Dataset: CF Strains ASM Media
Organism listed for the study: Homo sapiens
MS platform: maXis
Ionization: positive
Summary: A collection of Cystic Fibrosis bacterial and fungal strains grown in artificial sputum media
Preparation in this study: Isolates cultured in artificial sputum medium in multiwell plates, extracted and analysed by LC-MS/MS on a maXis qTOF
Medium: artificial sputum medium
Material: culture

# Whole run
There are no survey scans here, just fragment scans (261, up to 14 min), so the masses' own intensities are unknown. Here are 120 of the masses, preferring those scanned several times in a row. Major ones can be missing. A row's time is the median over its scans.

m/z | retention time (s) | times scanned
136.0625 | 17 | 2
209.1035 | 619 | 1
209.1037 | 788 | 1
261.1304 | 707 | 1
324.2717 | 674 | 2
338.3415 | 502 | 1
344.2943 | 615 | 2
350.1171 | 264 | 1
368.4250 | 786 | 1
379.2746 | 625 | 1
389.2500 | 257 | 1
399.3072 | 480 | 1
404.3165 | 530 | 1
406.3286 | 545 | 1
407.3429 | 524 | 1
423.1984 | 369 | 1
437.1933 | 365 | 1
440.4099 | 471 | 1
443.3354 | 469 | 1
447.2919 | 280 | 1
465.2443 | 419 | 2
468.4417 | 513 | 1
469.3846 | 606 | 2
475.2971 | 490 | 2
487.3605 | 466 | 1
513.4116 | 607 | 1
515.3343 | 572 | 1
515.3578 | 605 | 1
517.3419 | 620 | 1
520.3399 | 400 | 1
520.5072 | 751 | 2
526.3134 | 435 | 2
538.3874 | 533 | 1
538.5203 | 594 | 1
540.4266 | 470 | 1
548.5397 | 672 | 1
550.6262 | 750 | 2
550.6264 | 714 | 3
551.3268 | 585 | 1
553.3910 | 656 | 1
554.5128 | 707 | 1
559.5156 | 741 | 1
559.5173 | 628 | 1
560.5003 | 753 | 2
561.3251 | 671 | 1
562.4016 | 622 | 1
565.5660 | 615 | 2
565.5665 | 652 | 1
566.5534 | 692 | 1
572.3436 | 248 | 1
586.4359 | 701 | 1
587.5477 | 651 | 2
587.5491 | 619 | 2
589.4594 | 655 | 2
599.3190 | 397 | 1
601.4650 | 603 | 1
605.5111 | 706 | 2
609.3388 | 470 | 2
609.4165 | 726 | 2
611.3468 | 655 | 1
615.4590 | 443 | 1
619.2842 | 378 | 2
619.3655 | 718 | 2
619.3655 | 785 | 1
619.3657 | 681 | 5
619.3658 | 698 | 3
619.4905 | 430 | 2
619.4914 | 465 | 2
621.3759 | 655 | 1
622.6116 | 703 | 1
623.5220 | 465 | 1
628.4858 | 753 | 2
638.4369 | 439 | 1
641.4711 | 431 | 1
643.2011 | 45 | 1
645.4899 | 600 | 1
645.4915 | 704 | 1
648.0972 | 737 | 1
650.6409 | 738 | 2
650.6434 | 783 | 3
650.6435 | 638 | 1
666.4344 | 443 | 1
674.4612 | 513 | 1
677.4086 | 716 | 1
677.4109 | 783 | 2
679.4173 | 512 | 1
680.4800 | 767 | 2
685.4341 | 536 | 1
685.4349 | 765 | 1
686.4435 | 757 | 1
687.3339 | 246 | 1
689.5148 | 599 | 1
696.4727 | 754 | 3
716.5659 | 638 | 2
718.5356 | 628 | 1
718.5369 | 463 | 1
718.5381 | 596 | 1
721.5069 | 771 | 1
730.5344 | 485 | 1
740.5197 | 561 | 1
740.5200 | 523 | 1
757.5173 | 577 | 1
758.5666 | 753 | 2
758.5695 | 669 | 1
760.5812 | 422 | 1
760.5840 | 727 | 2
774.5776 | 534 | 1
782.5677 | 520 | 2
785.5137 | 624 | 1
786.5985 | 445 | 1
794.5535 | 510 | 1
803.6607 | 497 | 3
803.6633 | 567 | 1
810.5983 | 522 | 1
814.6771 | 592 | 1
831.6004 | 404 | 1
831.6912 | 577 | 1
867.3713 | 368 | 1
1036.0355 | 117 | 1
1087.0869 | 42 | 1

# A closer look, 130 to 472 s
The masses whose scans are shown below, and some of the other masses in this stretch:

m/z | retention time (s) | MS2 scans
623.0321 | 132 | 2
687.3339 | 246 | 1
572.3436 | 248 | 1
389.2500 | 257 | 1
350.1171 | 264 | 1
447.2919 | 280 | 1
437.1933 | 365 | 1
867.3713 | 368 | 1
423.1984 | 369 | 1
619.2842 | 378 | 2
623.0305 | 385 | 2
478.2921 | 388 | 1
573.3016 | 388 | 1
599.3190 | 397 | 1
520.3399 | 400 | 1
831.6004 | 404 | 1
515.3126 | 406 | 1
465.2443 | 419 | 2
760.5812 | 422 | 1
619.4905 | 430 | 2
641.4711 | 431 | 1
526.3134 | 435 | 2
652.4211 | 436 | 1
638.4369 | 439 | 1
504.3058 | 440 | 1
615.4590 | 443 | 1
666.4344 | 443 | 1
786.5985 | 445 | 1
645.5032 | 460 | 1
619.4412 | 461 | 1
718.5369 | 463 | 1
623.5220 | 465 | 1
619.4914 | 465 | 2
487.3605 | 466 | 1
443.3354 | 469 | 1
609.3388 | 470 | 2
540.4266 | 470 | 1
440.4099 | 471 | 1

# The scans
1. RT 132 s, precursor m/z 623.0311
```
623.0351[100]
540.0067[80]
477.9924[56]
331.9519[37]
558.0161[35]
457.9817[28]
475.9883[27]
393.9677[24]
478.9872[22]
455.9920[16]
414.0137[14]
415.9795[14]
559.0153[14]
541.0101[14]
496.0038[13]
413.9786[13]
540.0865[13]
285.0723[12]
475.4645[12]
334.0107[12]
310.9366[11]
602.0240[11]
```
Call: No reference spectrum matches. No formula scored well. Neutral losses: CH2O2 + H2O to 559.0153.

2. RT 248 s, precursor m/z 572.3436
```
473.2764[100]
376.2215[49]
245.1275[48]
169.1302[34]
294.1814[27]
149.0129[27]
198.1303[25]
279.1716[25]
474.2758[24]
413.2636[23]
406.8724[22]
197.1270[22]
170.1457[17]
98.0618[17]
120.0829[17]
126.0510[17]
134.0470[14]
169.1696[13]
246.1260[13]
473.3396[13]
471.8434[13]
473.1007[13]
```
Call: Best ion formula, uncertain: C30H46N5O6+.
Annotated peaks: 474.2758 = C29H36N3O3+; 473.3396 = C28H45N2O4+ (C2HN3O2 lost); 473.2764 = C25H37N4O5+ (C5H9NO lost); 413.2636 = C21H37N2O6+ (C9H9N3 lost); 294.1814 = C15H24N3O3+; 279.1716 = C15H23N2O3+; 246.1260 = C18H16N+; 245.1275 = C14H17N2O2+; 169.1696 = C10H21N2+; 134.0470 = C5H4N5+
Candidates for C30H45N5O6 [M+H]+, with the chance of each: 0.16 CC(C)CC(NC(=O)C(Cc1ccccc1)NC(=O)C1CCCN1C(=O)C1CCCN1C(=O)C(N)C(C)C)C(=O)O; 0.84 something else

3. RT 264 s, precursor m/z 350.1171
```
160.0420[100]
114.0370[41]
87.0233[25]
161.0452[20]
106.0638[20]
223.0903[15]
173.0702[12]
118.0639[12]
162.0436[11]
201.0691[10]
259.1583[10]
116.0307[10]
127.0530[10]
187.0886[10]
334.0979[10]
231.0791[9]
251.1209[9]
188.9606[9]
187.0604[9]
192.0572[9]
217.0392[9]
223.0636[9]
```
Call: Tentatively Ampicillin, CC1(C)SC2C(NC(=O)C(N)c3ccccc3)C(=O)N2C1C(=O)O or a related isomer (C16H19N3O4S, [M+H]+).
Annotated peaks: 251.1209 = C13H19N2OS+ (C3HNO3 lost); 231.0791 = C9H15N2O3S+ (C7H5NO lost); 223.0903 = C11H15N2OS+ (C5H5NO3 lost); 201.0691 = C8H13N2O2S+ (C8H7NO2 lost); 187.0886 = C8H15N2OS+ (C8H5NO3 lost); 173.0702 = C10H9N2O+ (C6H11NO3S lost); 160.0420 = C6H10NO2S+ (C10H10N2O2 lost); 127.0530 = C10H7+; 118.0639 = C8H8N+; 114.0370 = C5H8NS+; 106.0638 = C7H8N+

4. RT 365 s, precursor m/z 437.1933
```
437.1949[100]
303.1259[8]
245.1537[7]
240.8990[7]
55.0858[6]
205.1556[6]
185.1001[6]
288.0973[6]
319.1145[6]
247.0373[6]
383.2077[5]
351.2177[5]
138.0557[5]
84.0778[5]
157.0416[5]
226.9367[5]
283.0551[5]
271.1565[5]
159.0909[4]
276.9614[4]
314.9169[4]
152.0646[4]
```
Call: Best ion formula, uncertain: C24H30NaO6+. A better scan would help confirm this.

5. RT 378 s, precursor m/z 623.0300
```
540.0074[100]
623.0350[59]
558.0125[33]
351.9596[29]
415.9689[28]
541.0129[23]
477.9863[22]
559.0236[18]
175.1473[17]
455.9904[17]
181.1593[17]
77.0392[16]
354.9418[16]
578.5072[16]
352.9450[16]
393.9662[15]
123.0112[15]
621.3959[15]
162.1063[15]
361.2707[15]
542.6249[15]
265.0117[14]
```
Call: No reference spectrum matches. No formula scored well. Low-mass fragments fit 77.0392 C6H5+.

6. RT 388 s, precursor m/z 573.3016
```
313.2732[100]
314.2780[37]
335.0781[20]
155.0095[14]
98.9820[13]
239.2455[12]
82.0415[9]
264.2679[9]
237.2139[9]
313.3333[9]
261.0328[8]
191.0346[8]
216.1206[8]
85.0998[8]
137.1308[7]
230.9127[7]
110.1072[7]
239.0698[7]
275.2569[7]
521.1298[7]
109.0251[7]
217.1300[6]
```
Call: Probably LPI 16:0, C25H49O12P, as [M+H]+.
Annotated peaks: 313.2732 = C19H37O3+; 275.2569 = C16H35O3+; 191.0346 = C10H7O4+; 155.0095 = C3H8O5P+

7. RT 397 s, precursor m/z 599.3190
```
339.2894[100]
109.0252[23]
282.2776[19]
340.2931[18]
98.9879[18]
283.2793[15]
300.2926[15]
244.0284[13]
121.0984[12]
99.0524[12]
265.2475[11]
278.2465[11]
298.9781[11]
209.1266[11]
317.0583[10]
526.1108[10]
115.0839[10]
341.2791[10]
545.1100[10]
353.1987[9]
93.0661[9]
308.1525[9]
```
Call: Best ion formula, uncertain: C27H52O12P+. A better scan would help confirm this.

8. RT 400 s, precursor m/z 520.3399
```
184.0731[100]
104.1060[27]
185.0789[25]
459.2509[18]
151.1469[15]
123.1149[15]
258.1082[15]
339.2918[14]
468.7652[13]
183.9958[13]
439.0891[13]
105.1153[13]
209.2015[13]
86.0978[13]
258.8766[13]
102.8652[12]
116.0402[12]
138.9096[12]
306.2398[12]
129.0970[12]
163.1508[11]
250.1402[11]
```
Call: Ion C26H51NO7P+, likely [M+H]+ of C26H50NO7P; structure open.

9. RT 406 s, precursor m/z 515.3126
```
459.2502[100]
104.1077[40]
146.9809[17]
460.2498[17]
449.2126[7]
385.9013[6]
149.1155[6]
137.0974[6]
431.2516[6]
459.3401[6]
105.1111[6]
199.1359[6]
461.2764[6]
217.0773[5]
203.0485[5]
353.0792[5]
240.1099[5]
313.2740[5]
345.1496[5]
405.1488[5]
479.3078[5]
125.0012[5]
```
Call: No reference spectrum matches. Ranked ion formulas (unconfirmed): C29H43N2O6+, score 0.11. Neutral losses: C4H8 to 459.2502. Low-mass fragments fit 137.0974 C9H13O+, 104.1077 C5H14NO+. Often a marker: 104.1077 (choline); isomers are possible.

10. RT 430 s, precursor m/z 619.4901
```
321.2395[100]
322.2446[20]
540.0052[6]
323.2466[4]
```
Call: Best ion formula, uncertain: C36H68NaO6+.
Annotated peaks: 321.2395 = C18H34NaO3+

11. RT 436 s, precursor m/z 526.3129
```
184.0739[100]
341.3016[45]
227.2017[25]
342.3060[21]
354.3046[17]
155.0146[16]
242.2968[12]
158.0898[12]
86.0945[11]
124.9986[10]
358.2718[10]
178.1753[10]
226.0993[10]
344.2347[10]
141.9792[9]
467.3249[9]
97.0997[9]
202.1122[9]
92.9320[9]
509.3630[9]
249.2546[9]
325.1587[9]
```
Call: Tentatively the lipid LPS 18:0 (C24H48NO9P, [M+H]+).
Annotated peaks: 344.2347 = C18H35NO3P+ (C6H14O6 lost); 227.2017 = C14H27O2+; 184.0739 = C5H15NO4P+; 124.9986 = C2H6O4P+

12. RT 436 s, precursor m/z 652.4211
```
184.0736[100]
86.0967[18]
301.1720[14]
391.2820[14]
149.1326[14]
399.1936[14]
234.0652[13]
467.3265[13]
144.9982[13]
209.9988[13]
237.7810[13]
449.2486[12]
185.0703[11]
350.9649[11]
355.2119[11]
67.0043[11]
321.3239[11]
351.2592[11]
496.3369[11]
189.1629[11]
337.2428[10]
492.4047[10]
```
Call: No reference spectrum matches. No formula scored well. Low-mass fragments fit 149.1326 C11H17+, 86.0967 C5H12N+.

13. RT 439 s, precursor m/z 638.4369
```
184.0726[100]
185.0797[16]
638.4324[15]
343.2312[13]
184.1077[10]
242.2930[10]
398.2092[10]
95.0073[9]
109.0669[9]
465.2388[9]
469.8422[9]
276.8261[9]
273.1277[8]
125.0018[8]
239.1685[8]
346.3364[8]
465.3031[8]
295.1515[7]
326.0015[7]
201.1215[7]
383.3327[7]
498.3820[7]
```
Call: Tentatively the lipid PS O-26:0 (C32H64NO9P, [M+H]+). A better scan would help confirm this.
Annotated peaks: 638.4324 = C32H65NO9P+ precursor; 498.3820 = C28H52NO6+; 273.1277 = C20H17O+; 185.0797 = C9H13O4+; 184.0726 = C5H15NO4P+

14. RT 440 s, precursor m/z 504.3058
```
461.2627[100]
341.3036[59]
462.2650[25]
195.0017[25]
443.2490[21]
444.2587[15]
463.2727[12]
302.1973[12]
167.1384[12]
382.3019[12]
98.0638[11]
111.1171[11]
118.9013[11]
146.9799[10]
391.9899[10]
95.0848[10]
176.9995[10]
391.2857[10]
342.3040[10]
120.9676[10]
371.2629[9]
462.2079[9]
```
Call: Probably LPE 18:0, C23H48NO7P, as [M+Na]+.
Annotated peaks: 461.2627 = C21H43NaO7P+ (C2H5N lost); 341.3036 = C21H41O3+ (C2H7NNaO4P lost); 195.0017 = C3H9NaO6P+; 120.9676 = C2H2O4P+; 111.1171 = C8H15+; 95.0848 = C7H11+

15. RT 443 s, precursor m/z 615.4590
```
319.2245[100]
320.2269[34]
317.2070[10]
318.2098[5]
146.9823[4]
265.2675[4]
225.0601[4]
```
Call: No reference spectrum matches. Ranked ion formulas (unconfirmed): C33H63N2O8+, score 0.15.

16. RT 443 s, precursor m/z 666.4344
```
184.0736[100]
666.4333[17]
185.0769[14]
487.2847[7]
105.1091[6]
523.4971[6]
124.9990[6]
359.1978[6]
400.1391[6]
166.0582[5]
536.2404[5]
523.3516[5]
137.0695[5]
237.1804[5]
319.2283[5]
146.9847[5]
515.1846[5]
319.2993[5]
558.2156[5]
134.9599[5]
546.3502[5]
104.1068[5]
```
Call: Ion C33H65NO10P+, likely [M+H]+ of C33H64NO10P; structure open. Likely class: Glycerophospholipids.
Annotated peaks: 666.4333 = C33H65NO10P+ precursor; 400.1391 = C14H27NO10P+; 319.2993 = C22H39O+; 319.2283 = C20H31O3+; 184.0736 = C5H15NO4P+; 146.9847 = C4H4O4P+; 124.9990 = C2H6O4P+; 104.1068 = C5H14NO+

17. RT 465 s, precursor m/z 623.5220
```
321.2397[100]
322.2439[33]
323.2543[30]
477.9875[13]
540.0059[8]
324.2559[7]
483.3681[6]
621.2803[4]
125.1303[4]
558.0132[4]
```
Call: The ion is C36H72NaO6+. A better scan would help confirm this.
Annotated peaks: 483.3681 = C26H52NaO6+ (C10H20 lost); 323.2543 = C18H36NaO3+; 321.2397 = C18H34NaO3+

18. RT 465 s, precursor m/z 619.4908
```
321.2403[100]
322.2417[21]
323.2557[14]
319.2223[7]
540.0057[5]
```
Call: Best ion formula, uncertain: C36H68NaO6+.
Annotated peaks: 319.2223 = C18H32NaO3+

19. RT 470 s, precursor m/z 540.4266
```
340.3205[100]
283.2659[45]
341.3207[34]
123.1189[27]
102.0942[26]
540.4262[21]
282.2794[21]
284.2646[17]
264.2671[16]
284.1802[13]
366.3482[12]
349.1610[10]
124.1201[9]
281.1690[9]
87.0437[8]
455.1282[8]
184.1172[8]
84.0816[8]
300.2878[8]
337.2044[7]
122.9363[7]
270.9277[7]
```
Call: Best ion formula, uncertain: C31H58NO6+.

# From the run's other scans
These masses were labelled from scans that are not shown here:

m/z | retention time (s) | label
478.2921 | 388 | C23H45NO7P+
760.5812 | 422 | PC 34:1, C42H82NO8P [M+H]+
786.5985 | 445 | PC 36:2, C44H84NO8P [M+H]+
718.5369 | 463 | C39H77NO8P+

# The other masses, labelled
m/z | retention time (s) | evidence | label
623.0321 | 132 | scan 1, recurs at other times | unknown (perhaps background, or a peak's tail)
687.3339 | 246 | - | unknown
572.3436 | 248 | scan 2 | tentatively C30H46N5O6+
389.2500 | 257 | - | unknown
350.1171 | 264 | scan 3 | tentatively Ampicillin or an isomer, C16H19N3O4S [M+H]+
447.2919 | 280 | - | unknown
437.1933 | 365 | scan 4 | tentatively C24H30NaO6+
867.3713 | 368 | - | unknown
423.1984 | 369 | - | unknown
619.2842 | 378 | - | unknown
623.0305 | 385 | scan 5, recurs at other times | unknown (perhaps background, or a peak's tail)
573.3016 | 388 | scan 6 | likely LPI 16:0, C25H49O12P [M+H]+
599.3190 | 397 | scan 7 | tentatively C27H52O12P+
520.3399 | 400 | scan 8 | probably C26H50NO7P [M+H]+
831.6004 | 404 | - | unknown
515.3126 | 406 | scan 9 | unknown
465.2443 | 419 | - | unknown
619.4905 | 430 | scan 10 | tentatively C36H68NaO6+
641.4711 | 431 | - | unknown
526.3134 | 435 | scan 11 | tentatively LPS 18:0, C24H48NO9P [M+H]+
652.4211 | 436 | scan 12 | unknown
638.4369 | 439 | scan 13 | tentatively PS O-26:0, C32H64NO9P [M+H]+
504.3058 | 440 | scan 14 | likely LPE 18:0, C23H48NO7P [M+Na]+
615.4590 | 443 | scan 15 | unknown
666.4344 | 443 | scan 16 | probably C33H64NO10P [M+H]+
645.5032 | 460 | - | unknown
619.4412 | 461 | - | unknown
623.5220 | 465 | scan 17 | probably C36H72NaO6+
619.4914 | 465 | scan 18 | tentatively C36H68NaO6+
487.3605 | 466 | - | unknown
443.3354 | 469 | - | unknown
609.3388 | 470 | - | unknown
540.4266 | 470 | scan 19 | tentatively C31H58NO6+
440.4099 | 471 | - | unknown